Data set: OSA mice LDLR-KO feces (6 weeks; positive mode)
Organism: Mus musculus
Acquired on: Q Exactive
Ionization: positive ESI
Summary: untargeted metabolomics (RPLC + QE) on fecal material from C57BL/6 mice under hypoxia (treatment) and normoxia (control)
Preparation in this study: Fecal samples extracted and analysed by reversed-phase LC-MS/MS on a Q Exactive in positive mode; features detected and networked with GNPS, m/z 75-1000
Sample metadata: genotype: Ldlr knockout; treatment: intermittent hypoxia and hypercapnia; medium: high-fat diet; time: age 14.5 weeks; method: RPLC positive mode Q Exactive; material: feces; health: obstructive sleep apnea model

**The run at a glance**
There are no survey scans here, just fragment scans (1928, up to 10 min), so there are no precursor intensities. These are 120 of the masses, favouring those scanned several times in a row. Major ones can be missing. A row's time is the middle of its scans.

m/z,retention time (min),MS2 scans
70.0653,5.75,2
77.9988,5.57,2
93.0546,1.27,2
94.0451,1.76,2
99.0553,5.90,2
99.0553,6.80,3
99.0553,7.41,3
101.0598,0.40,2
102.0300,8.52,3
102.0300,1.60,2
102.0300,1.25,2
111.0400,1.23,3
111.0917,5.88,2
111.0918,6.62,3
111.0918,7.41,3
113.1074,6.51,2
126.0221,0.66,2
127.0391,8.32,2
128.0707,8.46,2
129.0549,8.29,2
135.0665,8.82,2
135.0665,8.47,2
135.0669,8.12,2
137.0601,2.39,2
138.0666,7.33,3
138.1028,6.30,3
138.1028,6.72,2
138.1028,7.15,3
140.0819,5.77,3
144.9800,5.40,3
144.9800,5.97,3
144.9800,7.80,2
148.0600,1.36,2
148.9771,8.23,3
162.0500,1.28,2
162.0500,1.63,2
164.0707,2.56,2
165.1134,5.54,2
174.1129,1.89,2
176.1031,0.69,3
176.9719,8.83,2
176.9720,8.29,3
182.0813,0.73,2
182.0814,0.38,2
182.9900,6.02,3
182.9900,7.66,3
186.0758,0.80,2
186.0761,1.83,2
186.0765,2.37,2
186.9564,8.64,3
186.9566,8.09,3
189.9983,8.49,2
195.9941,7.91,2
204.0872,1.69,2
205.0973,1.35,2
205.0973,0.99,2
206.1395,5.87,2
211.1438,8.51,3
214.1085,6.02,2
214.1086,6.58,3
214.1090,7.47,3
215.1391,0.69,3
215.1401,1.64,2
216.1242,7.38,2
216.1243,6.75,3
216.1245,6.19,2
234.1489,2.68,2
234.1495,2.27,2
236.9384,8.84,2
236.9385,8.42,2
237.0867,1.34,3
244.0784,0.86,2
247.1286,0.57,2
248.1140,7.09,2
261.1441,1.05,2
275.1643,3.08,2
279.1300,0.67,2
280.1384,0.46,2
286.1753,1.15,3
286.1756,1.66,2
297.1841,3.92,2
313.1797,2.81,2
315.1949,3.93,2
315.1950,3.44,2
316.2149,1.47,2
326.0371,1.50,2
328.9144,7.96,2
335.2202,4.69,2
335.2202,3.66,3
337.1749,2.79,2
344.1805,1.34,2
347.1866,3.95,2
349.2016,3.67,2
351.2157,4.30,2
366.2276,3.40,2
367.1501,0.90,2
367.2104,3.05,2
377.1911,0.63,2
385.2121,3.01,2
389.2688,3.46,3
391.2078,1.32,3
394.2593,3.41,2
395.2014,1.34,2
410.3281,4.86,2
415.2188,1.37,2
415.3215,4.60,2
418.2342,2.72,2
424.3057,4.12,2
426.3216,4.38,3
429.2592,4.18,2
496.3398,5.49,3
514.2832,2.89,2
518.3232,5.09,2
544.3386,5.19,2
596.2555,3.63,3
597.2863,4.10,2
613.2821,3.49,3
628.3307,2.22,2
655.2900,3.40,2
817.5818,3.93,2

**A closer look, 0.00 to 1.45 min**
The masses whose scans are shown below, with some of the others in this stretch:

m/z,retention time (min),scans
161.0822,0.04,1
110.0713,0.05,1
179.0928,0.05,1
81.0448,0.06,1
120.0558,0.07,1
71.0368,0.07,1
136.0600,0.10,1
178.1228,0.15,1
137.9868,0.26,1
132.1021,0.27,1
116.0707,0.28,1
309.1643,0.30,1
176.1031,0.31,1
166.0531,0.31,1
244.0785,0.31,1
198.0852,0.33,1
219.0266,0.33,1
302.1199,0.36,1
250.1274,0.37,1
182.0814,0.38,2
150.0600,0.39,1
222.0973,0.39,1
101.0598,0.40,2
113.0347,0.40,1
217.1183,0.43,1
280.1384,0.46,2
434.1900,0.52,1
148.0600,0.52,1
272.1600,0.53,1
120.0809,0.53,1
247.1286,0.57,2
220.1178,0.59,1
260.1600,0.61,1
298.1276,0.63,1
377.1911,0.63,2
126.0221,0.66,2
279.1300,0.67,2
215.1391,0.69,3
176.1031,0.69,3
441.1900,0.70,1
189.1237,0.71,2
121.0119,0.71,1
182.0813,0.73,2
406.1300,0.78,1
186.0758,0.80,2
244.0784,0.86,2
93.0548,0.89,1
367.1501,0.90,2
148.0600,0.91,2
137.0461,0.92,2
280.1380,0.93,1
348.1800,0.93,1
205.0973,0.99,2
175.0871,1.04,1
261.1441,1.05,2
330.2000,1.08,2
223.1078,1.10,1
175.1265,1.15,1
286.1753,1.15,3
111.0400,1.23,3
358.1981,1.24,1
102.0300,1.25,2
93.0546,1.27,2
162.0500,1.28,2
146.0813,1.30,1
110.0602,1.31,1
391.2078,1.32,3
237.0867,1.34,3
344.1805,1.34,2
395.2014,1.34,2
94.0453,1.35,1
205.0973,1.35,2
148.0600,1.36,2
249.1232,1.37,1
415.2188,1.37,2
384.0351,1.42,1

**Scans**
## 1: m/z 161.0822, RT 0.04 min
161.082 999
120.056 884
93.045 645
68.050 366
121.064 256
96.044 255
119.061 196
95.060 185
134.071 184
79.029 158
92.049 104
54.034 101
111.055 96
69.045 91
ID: Composition C8H9N4+; not identified further. Estimated probability 1.00.
Annotated peaks:
  54.034 C3H4N+ (loss of C5H5N3)
  68.050 C4H6N+ (loss of C4H3N3)
  69.045 C3H5N2+ (loss of C5H4N2)
  79.029 C4H3N2+ (loss of C4H6N2)
  92.049 C6H6N+ (loss of C2H3N3)
  93.045 C5H5N2+ (loss of C3H4N2)
  95.060 C5H7N2+ (loss of C3H2N2)
  119.061 C7H7N2+ (loss of CH2N2)
  120.056 C6H6N3+ (loss of C2H3N)
  121.064 C6H7N3+•
  134.071 C7H8N3+ (loss of HCN)
  161.082 precursor

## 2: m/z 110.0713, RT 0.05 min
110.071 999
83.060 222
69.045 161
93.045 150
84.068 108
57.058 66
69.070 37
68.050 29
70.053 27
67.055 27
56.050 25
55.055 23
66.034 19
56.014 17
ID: Composition C5H8N3+; not identified further. Estimated probability 1.00.
Annotated peaks:
  55.055 C4H7+ (loss of CHN3)
  56.050 C3H6N+ (loss of C2H2N2)
  66.034 C4H4N+ (loss of CH4N2)
  68.050 C4H6N+ (loss of CH2N2)
  69.045 C3H5N2+ (loss of C2H3N)
  83.060 C4H7N2+ (loss of HCN)
  93.045 C5H5N2+ (loss of NH3)
  110.071 precursor

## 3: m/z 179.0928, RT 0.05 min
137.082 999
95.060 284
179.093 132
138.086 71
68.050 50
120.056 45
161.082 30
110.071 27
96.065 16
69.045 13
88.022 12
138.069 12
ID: Composition C8H11N4O+; not identified further. Estimated probability 1.00.
Annotated peaks:
  68.050 C4H6N+ (loss of C4H5N3O)
  95.060 C5H7N2+ (loss of C3H4N2O)
  120.056 C6H6N3+ (loss of C2H5NO)
  137.082 C6H9N4+ (loss of C2H2O)
  179.093 precursor

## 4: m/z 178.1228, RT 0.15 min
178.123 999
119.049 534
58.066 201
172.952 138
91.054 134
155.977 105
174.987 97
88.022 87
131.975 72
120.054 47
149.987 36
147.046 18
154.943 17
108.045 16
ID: Composition C11H16NO+; not identified further. Estimated probability 0.99.
Annotated peaks:
  58.066 C3H8N+ (loss of C8H8O)
  91.054 C7H7+ (loss of C4H9NO)
  119.049 C8H7O+ (loss of C3H9N)
  178.123 precursor
Ranked candidates for C11H16NO [M]+:
  (2-formylphenyl)methyl-trimethylazanium, C[N+](C)(C)Cc1ccccc1C=O 0.28
  (3-formylphenyl)methyl-trimethylazanium, C[N+](C)(C)Cc1cccc(C=O)c1 0.22
  trimethyl(phenacyl)azanium, C[N+](C)(C)CC(=O)c1ccccc1 0.10
  other 0.40

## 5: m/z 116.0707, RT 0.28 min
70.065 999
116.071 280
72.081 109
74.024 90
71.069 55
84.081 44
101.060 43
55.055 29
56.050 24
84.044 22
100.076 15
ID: Composition C5H10NO2+; not identified further. Estimated probability 1.00. Class: Carboxylic acids and derivatives. May be an in-source fragment.
Annotated peaks:
  70.065 C4H8N+ (loss of CH2O2)
  72.081 C4H10N+ (loss of CO2)
  74.024 C2H4NO2+ (loss of C3H6)
  116.071 precursor

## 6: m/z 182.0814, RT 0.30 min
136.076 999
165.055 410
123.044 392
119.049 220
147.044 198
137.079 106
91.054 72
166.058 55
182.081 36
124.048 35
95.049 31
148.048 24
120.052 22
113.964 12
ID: [M+H]+, C9H11NO3, NC(Cc1ccc(O)cc1)C(=O)O, Tyrosine [level 2] A positional isomer or stereoisomer could give the same spectrum.
Annotated peaks:
  91.054 C7H7+ (loss of C2H5NO3)
  95.049 C6H7O+ (loss of C3H5NO2)
  119.049 C8H7O+ (loss of CH5NO2)
  123.044 C7H7O2+ (loss of C2H5NO)
  136.076 C8H10NO+ (loss of CH2O2)
  147.044 C9H7O2+ (loss of H2O + NH3)
  165.055 C9H9O3+ (loss of NH3)
  182.081 precursor

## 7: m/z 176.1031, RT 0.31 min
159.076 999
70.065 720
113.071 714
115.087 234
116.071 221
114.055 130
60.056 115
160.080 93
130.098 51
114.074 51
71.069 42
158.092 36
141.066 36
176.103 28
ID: Level 2: Citrulline | C6H13N3O3 | [M+H]+ | O=C(N)NCCCC(N)C(=O)O.
Annotated peaks:
  70.065 C4H8N+ (loss of C2H6N2O3)
  113.071 C5H9N2O+ (loss of CH5NO2)
  114.055 C5H8NO2+ (loss of CH6N2O)
  115.087 C5H11N2O+ (loss of CH3NO2)
  116.071 C5H10NO2+ (loss of CH4N2O)
  130.098 C5H12N3O+ (loss of CH2O2)
  141.066 C6H9N2O2+ (loss of H2O + NH3)
  159.076 C6H11N2O3+ (loss of NH3)
  176.103 precursor

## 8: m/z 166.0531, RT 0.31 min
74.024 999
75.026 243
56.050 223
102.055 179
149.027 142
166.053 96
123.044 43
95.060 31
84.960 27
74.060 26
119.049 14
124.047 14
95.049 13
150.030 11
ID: [M+H]+ of Methionine sulfoxide (C5H11NO3S); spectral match. CS(=O)CCC(N)C(=O)O.
Annotated peaks:
  56.050 C3H6N+ (loss of C2H6O3S)
  74.024 C2H4NO2+ (loss of C3H8OS)
  74.060 C3H8NO+ (loss of C2H4O2S)
  102.055 C4H8NO2+ (loss of CH4OS)
  149.027 C5H9O3S+ (loss of NH3)
  166.053 precursor

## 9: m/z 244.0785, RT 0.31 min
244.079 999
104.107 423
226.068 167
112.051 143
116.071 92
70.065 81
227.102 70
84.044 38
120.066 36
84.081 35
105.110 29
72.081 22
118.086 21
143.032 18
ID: Ion C8H15NNaO6+, likely [M+Na]+ of C8H15NO6; structure open. Estimated probability 0.97.
Annotated peaks:
  70.065 C4H8N+ (loss of C4H7NaO6)
  72.081 C4H10N+ (loss of C4H5NaO6)
  84.044 C4H6NO+ (loss of C4H9NaO5)
  84.081 C5H10N+ (loss of C3H5NaO6)
  104.107 C5H14NO+ (loss of C3HNaO5)
  116.071 C5H10NO2+ (loss of C3H5NaO4)
  118.086 C5H12NO2+ (loss of C3H3NaO4)
  120.066 C4H10NO3+ (loss of C4H5NaO3)
  143.032 C4H8NaO4+ (loss of C4H7NO2)
  226.068 C8H13NNaO5+ (loss of H2O)
  244.079 precursor
Ranked candidates for C8H15NO6 [M+Na]+:
  N-Acetyl-D-Mannosamine, CC(=O)NC(C=O)C(O)C(O)C(O)CO 0.26
  N-acetylglucosamine, CC(=O)NC1C(O)OC(CO)C(O)C1O 0.22
  other 0.52

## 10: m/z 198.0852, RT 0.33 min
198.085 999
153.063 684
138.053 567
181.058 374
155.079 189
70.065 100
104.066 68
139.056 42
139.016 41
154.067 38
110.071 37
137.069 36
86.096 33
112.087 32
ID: Comes out with scan 7, and the two masses fit one molecule, C6H13N3O3, as [M+H]+ there and [M+Na]+ here. [M+Na]+ of Citrulline (C6H13N3O3); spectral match. NC(=O)NCCCC(N)C(=O)O. (Carboxylic acids and derivatives).
Annotated peaks:
  137.069 C5H10N2NaO+ (loss of CH3NO2)
  138.053 C5H9NNaO2+ (loss of CH4N2O)
  153.063 C5H10N2NaO2+ (loss of CH3NO)
  155.079 C5H12N2NaO2+ (loss of HNCO)
  181.058 C6H10N2NaO3+ (loss of NH3)
  198.085 precursor

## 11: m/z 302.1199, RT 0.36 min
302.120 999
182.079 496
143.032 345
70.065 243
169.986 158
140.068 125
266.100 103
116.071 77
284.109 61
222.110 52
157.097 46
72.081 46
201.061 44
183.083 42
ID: Tentative composition C11H21NNaO7+. Estimated probability 0.56.
Annotated peaks:
  70.065 C4H8N+
  72.081 C4H10N+
  116.071 C5H10NO2+ (loss of C6H11NaO5)
  140.068 C5H11NNaO2+ (loss of C6H10O5)
  143.032 C4H8NaO4+ (loss of C7H13NO3)
  182.079 C7H13NNaO3+ (loss of C4H8O4)
  222.110 C10H17NNaO3+ (loss of CH4O4)
  284.109 C11H19NNaO6+ (loss of H2O)
  302.120 precursor
Ranked candidates for C11H21NO7 [M+Na]+:
  CC(C)C(NC(C=O)C(O)C(O)C(O)CO)C(=O)O 0.19
  other 0.81

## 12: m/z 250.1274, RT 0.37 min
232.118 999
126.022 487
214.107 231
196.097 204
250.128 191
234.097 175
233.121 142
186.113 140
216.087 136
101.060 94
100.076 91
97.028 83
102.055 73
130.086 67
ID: Ion C10H20NO6+, likely [M+H]+ of C10H19NO6; structure open. Estimated probability 0.88.
Annotated peaks:
  97.028 C5H5O2+
  100.076 C5H10NO+ (loss of C5H10O5)
  101.060 C5H9O2+ (loss of C5H11NO4)
  102.055 C4H8NO2+ (loss of C6H12O4)
  130.086 C6H12NO2+ (loss of C4H8O4)
  186.113 C9H16NO3+ (loss of CH2O2 + H2O)
  196.097 C10H14NO3+ (loss of 3 H2O)
  214.107 C10H16NO4+ (loss of 2 H2O)
  216.087 C9H14NO5+
  232.118 C10H18NO5+ (loss of H2O)
  234.097 C9H16NO6+ (loss of CH4)
  250.128 precursor
Ranked candidates for C10H19NO6 [M+H]+:
  CC(C)C(NCC1(O)OCC(O)C1O)C(=O)O (in silico) 0.12
  CC(C)C(NCC(=O)C(O)C(O)CO)C(=O)O 0.08
  other 0.80

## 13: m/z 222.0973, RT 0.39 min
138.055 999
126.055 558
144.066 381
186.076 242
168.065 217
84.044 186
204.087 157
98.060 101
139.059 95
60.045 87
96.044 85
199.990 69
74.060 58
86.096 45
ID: Comes out with scan 9, and the two masses fit one molecule, C8H15NO6, as [M+Na]+ there and [M+H]+ here. N-acetylglucosamine, C8H15NO6, [M+H]+, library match (level 2). SMILES CC(=O)NC1C(O)OC(CO)C(O)C1O The isomer N-Acetyl-D-Mannosamine (CC(=O)NC(C=O)C(O)C(O)C(O)CO) fits about as well.
Annotated peaks:
  60.045 C2H6NO+ (loss of C6H10O5)
  84.044 C4H6NO+ (loss of C4H10O5)
  96.044 C5H6NO+
  98.060 C5H8NO+ (loss of C3H8O5)
  126.055 C6H8NO2+
  138.055 C7H8NO2+
  144.066 C6H10NO3+ (loss of C2H6O3)
  168.065 C8H10NO3+ (loss of 3 H2O)
  186.076 C8H12NO4+ (loss of 2 H2O)
  204.087 C8H14NO5+ (loss of H2O)

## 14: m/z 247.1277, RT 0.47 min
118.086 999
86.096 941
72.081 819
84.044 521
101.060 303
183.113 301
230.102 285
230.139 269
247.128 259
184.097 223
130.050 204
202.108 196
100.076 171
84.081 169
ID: Ion C10H19N2O5+, likely [M+H]+ of C10H18N2O5; structure open. Estimated probability 0.94. Class: Carboxylic acids and derivatives.
Annotated peaks:
  72.081 C4H10N+ (loss of C6H9NO5)
  84.044 C4H6NO+ (loss of C6H13NO4)
  84.081 C5H10N+ (loss of C5H9NO5)
  86.096 C5H12N+ (loss of C5H7NO5)
  100.076 C5H10NO+ (loss of C5H9NO4)
  101.060 C5H9O2+ (loss of C5H10N2O3)
  118.086 C5H12NO2+ (loss of C5H7NO3)
  130.050 C5H8NO3+ (loss of C5H11NO2)
  183.113 C9H15N2O2+ (loss of CH2O2 + H2O)
  184.097 C9H14NO3+ (loss of CH5NO2)
  202.108 C9H16NO4+ (loss of CH3NO)
  230.102 C10H16NO5+ (loss of NH3)
  247.128 precursor
Ranked candidates for C10H18N2O5 [M+H]+:
  H-glu-val-oh, CC(C)C(NC(=O)C(N)CCC(=O)O)C(=O)O 0.42
  gamma-glutamylvaline, CC(C)C(NC(=O)CCC(N)C(=O)O)C(=O)O 0.05
  other 0.53

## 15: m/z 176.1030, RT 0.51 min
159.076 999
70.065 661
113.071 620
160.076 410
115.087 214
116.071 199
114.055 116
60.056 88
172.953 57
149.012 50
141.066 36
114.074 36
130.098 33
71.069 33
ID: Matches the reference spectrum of Citrulline. Formula C6H13N3O3, ion [M+H]+, structure NC(=O)NCCCC(N)C(=O)O. Compound class: Carboxylic acids and derivatives.
Annotated peaks:
  70.065 C4H8N+ (loss of C2H6N2O3)
  113.071 C5H9N2O+ (loss of CH5NO2)
  114.055 C5H8NO2+ (loss of CH6N2O)
  115.087 C5H11N2O+ (loss of CH3NO2)
  116.071 C5H10NO2+ (loss of CH4N2O)
  130.098 C5H12N3O+ (loss of CH2O2)
  141.066 C6H9N2O2+ (loss of H2O + NH3)
  159.076 C6H11N2O3+ (loss of NH3)

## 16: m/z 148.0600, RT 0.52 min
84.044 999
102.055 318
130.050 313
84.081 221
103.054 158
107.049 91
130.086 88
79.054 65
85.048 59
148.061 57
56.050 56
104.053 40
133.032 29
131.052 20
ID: C5H9NO4, seen as [M+H]+; assigned to glutamic acid, NC(CCC(=O)O)C(=O)O. Estimated probability 0.98. Class: Carboxylic acids and derivatives.
Annotated peaks:
  56.050 C3H6N+ (loss of C2H4O4)
  84.044 C4H6NO+ (loss of CH2O2 + H2O)
  102.055 C4H8NO2+ (loss of CH2O2)
  130.050 C5H8NO3+ (loss of H2O)
  148.061 precursor
Ranked candidates for C5H9NO4 [M+H]+:
  glutamic acid, NC(CCC(=O)O)C(=O)O 0.98
  other 0.02

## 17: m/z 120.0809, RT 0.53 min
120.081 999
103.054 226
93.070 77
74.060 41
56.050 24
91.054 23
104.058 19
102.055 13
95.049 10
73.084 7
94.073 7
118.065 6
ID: Composition C8H10N+; not identified further. Estimated probability 1.00.
Annotated peaks:
  56.050 C3H6N+ (loss of C5H4)
  91.054 C7H7+ (loss of CH3N)
  93.070 C7H9+ (loss of HCN)
  103.054 C8H7+ (loss of NH3)
  120.081 precursor

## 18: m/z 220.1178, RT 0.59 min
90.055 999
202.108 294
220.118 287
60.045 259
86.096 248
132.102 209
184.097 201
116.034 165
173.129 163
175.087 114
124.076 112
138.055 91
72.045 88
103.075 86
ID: Tentative: pantothenic acid (C9H17NO5, [M+H]+), CC(C)(CO)C(O)C(=O)NCCC(=O)O, or a close isomer.
Annotated peaks:
  72.045 C3H6NO+ (loss of C6H12O4)
  86.096 C5H12N+ (loss of C4H6O5)
  90.055 C3H8NO2+ (loss of C6H10O3)
  103.075 C5H11O2+ (loss of C4H7NO3)
  116.034 C4H6NO3+ (loss of C5H12O2)
  124.076 C7H10NO+
  184.097 C9H14NO3+ (loss of 2 H2O)
  202.108 C9H16NO4+ (loss of H2O)
  220.118 precursor

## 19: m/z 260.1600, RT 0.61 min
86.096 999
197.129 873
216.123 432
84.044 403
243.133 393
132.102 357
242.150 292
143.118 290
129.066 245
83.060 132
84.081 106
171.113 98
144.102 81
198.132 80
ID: Ion C11H22N3O4+, likely [M+H]+ of C11H21N3O4; structure open. Estimated probability 0.96. Class: Carboxylic acids and derivatives.
Annotated peaks:
  83.060 C4H7N2+ (loss of C7H15NO4)
  84.044 C4H6NO+ (loss of C7H16N2O3)
  84.081 C5H10N+ (loss of C6H12N2O4)
  86.096 C5H12N+ (loss of C6H10N2O4)
  129.066 C5H9N2O2+ (loss of C6H13NO2)
  132.102 C6H14NO2+ (loss of C5H8N2O2)
  143.118 C7H15N2O+ (loss of C4H7NO3)
  144.102 C7H14NO2+ (loss of C4H8N2O2)
  171.113 C8H15N2O2+ (loss of C3H7NO2)
  197.129 C10H17N2O2+ (loss of CH5NO2)
  216.123 C10H18NO4+ (loss of CH4N2)
  242.150 C11H20N3O3+ (loss of H2O)
  243.133 C11H19N2O4+ (loss of NH3)
Ranked candidates for C11H21N3O4 [M+H]+:
  Gln-Ile, CCC(C)C(NC(=O)C(N)CCC(N)=O)C(=O)O 0.10
  Gln-Leu, CC(C)CC(NC(=O)C(N)CCC(N)=O)C(=O)O 0.06
  other 0.84

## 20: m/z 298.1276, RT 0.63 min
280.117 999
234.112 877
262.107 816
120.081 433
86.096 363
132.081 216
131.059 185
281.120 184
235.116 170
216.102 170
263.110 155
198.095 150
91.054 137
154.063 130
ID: Ion C14H20NO6+, likely [M+H]+ of C14H19NO6; structure open. Estimated probability 0.95. Class: Carboxylic acids and derivatives.
Annotated peaks:
  86.096 C5H12N+
  91.054 C7H7+
  120.081 C8H10N+ (loss of C6H10O6)
  132.081 C9H10N+ (loss of C5H10O6)
  154.063 C8H10O3+•
  216.102 C13H14NO2+
  234.112 C13H16NO3+ (loss of CH2O2 + H2O)
  262.107 C14H16NO4+ (loss of 2 H2O)
  280.117 C14H18NO5+ (loss of H2O)
Ranked candidates for C14H19NO6 [M+H]+:
  O=C(O)C(Cc1ccccc1)NCC1(O)OCC(O)C1O 0.24
  O=C(O)C(Cc1ccccc1)NCC(=O)C(O)C(O)CO 0.19
  other 0.57

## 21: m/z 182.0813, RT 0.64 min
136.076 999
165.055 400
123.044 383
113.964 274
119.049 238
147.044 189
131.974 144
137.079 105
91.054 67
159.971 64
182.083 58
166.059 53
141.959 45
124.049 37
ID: Level 3: C9H11NO3 | [M+H]+ | Tyrosine or isomer | c1(O)ccc(CC(N)C(=O)O)cc1. Compound class: Carboxylic acids and derivatives.
Annotated peaks:
  91.054 C7H7+ (loss of C2H5NO3)
  119.049 C8H7O+ (loss of CH5NO2)
  123.044 C7H7O2+ (loss of C2H5NO)
  136.076 C8H10NO+ (loss of CH2O2)
  147.044 C9H7O2+ (loss of H2O + NH3)
  165.055 C9H9O3+ (loss of NH3)
  182.083 precursor

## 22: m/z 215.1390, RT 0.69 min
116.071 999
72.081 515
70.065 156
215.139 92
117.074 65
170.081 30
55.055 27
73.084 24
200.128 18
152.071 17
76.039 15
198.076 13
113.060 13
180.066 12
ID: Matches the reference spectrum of Valylproline. Formula C10H18N2O3, ion [M+H]+, structure CC(C)C(N)C(=O)N1CCCC1C(=O)O. Belongs to Carboxylic acids and derivatives.
Annotated peaks:
  55.055 C4H7+ (loss of C6H12N2O3)
  70.065 C4H8N+ pyrrolinium (proline/pyrrolidine immonium)
  72.081 C4H10N+ valine immonium
  116.071 C5H10NO2+ (loss of C5H9NO)
  170.081 C8H12NO3+ (loss of C2H7N)
  215.139 precursor

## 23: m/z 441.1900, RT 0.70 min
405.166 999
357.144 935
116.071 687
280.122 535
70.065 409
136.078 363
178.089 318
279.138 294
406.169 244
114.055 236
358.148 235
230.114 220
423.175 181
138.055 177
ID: Tentative composition C20H29N2O9+. Estimated probability 0.52.
Annotated peaks:
  70.065 C4H8N+
  114.055 C5H8NO2+
  116.071 C5H10NO2+
  138.055 C7H8NO2+
  279.138 C19H19O2+
  280.122 C17H16N2O2+•
  357.144 C19H21N2O5+
  405.166 C20H25N2O7+ (loss of 2 H2O)
  423.175 C20H27N2O8+ (loss of H2O)
Ranked candidates for C20H28N2O9 [M+H]+:
  O=C(CNC(Cc1ccc(O)cc1)C(=O)N1CCCC1C(=O)O)C(O)C(O)C(O)CO (in silico) 0.08
  NC(Cc1ccc(O)cc1)C(=O)N1CCCC1C(=O)OCC1OC(O)C(O)C(O)C1O 0.05
  O=C(O)C1CCCN1C(=O)C(Cc1ccc(O)cc1)NCC1(O)OC(CO)C(O)C1O (in silico) 0.03
  other 0.84

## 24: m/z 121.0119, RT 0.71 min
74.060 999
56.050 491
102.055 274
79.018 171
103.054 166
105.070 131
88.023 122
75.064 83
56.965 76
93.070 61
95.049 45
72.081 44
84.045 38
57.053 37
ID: No formula scored well. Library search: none.

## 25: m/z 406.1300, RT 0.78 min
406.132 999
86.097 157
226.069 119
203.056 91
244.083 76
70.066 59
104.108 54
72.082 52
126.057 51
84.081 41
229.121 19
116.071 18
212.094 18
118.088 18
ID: Low-mass fragments fit 116.071 C5H10NO2+, 104.108 C5H14NO+, 86.097 C5H12N+, 84.081 C5H10N+, 72.082 C4H10N+, 70.066 C4H8N+. Commonly read as 104.108 (choline), 86.097 (leucine or isoleucine immonium), 84.081 (lysine or pipecolate immonium), though other structures fit. No formula scored well. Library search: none.

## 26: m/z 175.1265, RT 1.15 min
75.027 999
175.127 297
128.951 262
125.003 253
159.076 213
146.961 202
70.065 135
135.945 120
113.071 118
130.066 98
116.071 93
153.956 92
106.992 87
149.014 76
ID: Tentative composition C8H19N2S+.

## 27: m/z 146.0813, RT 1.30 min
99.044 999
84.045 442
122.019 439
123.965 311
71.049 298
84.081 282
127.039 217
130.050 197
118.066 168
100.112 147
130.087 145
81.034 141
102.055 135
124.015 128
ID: Tentative composition C6H12NO3+. Estimated probability 0.76.
Annotated peaks:
  71.049 C4H7O+ (loss of C2H5NO2)
  81.034 C5H5O+
  84.045 C4H6NO+ (loss of C2H6O2)
  84.081 C5H10N+ (loss of CH2O3)
  99.044 C5H7O2+ (loss of CH5NO)
  102.055 C4H8NO2+ (loss of C2H4O)
  130.050 C5H8NO3+ (loss of CH4)

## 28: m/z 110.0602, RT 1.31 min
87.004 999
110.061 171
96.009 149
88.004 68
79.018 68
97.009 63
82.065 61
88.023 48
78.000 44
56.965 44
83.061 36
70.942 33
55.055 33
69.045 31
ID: Tentative composition C6H8NO+. May be an in-source fragment. Much of the strong signal is not assigned to this ion.

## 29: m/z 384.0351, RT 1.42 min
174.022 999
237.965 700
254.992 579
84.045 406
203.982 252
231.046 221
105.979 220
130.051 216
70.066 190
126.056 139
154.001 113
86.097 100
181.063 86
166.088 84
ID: Tentative composition C11H18N3O6S3+. Estimated probability 0.69.
Annotated peaks:
  70.066 C4H8N+
  84.045 C4H6NO+
  86.097 C5H12N+
  105.979 C2H4NS2+
  174.022 C6H8NO3S+
  231.046 C5H15N2O4S2+ (loss of C6H3NO2S)
  237.965 C6H8NO3S3+ (loss of C5H10N2O3)
  254.992 C6H11N2O3S3+ (loss of C5H7NO3)
Ranked candidates for C11H19N3O7S3 [M+H-H2O]+:
  NC(CCC(=O)NC(CSSSCC(N)C(=O)O)C(=O)O)C(=O)O (in silico) 0.09
  NC(CSSSCC(N)C(=O)NC(CCC(=O)O)C(=O)O)C(=O)O (in silico) 0.08
  other 0.83

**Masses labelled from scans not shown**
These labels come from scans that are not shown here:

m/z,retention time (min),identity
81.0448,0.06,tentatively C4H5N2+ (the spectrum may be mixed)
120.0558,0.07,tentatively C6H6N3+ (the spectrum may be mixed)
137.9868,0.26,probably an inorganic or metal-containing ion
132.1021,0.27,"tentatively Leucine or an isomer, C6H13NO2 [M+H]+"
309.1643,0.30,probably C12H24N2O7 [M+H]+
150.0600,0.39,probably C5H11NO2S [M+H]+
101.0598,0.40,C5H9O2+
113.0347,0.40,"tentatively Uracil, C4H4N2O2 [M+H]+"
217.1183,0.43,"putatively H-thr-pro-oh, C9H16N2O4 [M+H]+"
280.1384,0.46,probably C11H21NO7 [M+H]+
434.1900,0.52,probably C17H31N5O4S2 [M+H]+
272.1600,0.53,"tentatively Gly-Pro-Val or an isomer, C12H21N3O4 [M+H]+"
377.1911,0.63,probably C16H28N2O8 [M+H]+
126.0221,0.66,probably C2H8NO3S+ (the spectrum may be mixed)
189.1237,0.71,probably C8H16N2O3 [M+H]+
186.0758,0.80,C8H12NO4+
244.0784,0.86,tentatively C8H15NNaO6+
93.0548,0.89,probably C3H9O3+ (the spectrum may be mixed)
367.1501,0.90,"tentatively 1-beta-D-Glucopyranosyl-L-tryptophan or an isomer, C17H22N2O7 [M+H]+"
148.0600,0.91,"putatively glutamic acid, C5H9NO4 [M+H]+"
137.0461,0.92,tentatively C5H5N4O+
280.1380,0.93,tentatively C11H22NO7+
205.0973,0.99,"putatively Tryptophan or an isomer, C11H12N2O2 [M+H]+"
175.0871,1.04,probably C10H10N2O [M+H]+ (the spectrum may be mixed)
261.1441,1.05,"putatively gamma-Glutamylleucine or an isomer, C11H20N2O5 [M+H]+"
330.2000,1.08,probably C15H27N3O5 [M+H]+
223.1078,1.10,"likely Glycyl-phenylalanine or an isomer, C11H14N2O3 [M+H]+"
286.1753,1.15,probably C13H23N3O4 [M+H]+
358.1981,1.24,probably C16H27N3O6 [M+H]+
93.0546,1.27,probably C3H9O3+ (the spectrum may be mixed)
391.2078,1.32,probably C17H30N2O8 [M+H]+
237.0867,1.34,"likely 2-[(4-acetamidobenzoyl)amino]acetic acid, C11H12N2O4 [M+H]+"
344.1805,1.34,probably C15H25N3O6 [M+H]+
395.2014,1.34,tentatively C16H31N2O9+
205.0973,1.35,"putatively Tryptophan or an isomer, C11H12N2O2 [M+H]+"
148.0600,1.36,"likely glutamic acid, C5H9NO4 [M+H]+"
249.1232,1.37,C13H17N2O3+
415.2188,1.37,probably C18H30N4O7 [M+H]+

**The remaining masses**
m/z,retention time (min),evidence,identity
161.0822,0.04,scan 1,C8H9N4+
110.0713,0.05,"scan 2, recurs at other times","C5H8N3+ (perhaps background, or a peak's tail)"
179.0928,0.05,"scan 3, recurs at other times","C8H11N4O+ (perhaps background, or a peak's tail)"
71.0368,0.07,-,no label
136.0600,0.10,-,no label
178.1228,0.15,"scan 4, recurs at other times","C11H16NO+ (perhaps background, or a peak's tail)"
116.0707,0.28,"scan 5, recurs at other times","C5H10NO2+ (perhaps background, or a peak's tail)"
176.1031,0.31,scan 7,"putatively Citrulline, C6H13N3O3 [M+H]+"
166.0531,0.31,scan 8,"putatively Methionine sulfoxide, C5H11NO3S [M+H]+"
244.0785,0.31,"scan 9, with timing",probably [M+Na]+ of the molecule that gives 222.0973 (putatively N-acetylglucosamine or an isomer)
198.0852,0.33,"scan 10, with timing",probably [M+Na]+ of the molecule that gives 176.1031 (putatively Citrulline)
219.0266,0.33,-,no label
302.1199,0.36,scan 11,tentatively C11H21NNaO7+
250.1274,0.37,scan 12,probably C10H19NO6 [M+H]+
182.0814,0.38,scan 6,"putatively Tyrosine, C9H11NO3 [M+H]+"
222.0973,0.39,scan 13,"putatively N-acetylglucosamine or an isomer, C8H15NO6 [M+H]+"
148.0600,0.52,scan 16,"glutamic acid, C5H9NO4 [M+H]+"
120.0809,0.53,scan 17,C8H10N+
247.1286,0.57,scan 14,probably C10H18N2O5 [M+H]+
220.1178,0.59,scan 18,"tentatively pantothenic acid or an isomer, C9H17NO5 [M+H]+"
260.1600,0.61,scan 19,probably C11H21N3O4 [M+H]+
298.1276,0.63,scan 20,probably C14H19NO6 [M+H]+
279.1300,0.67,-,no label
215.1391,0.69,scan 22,"putatively Valylproline, C10H18N2O3 [M+H]+"
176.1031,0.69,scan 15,"putatively Citrulline, C6H13N3O3 [M+H]+"
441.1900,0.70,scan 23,tentatively C20H29N2O9+
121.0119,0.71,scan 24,no label
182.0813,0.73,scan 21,"tentatively Tyrosine or an isomer, C9H11NO3 [M+H]+"
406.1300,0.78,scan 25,no label
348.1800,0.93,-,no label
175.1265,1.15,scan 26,tentatively C8H19N2S+
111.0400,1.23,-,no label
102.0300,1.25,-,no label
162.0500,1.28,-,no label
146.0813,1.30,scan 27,tentatively C6H12NO3+
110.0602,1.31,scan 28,tentatively C6H8NO+ (the spectrum may be mixed)
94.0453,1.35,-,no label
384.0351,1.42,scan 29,tentatively C11H18N3O6S3+

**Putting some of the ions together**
- At 0.31 min, 2 masses probably come from one molecule, putatively Citrulline (C6H13N3O3): 176.1031 [M+H]+ and 198.0852 [M+Na]+.
- At 0.39 min, 2 masses probably come from one molecule, putatively N-acetylglucosamine or an isomer (C8H15NO6): 222.0973 [M+H]+ and 244.0785 [M+Na]+.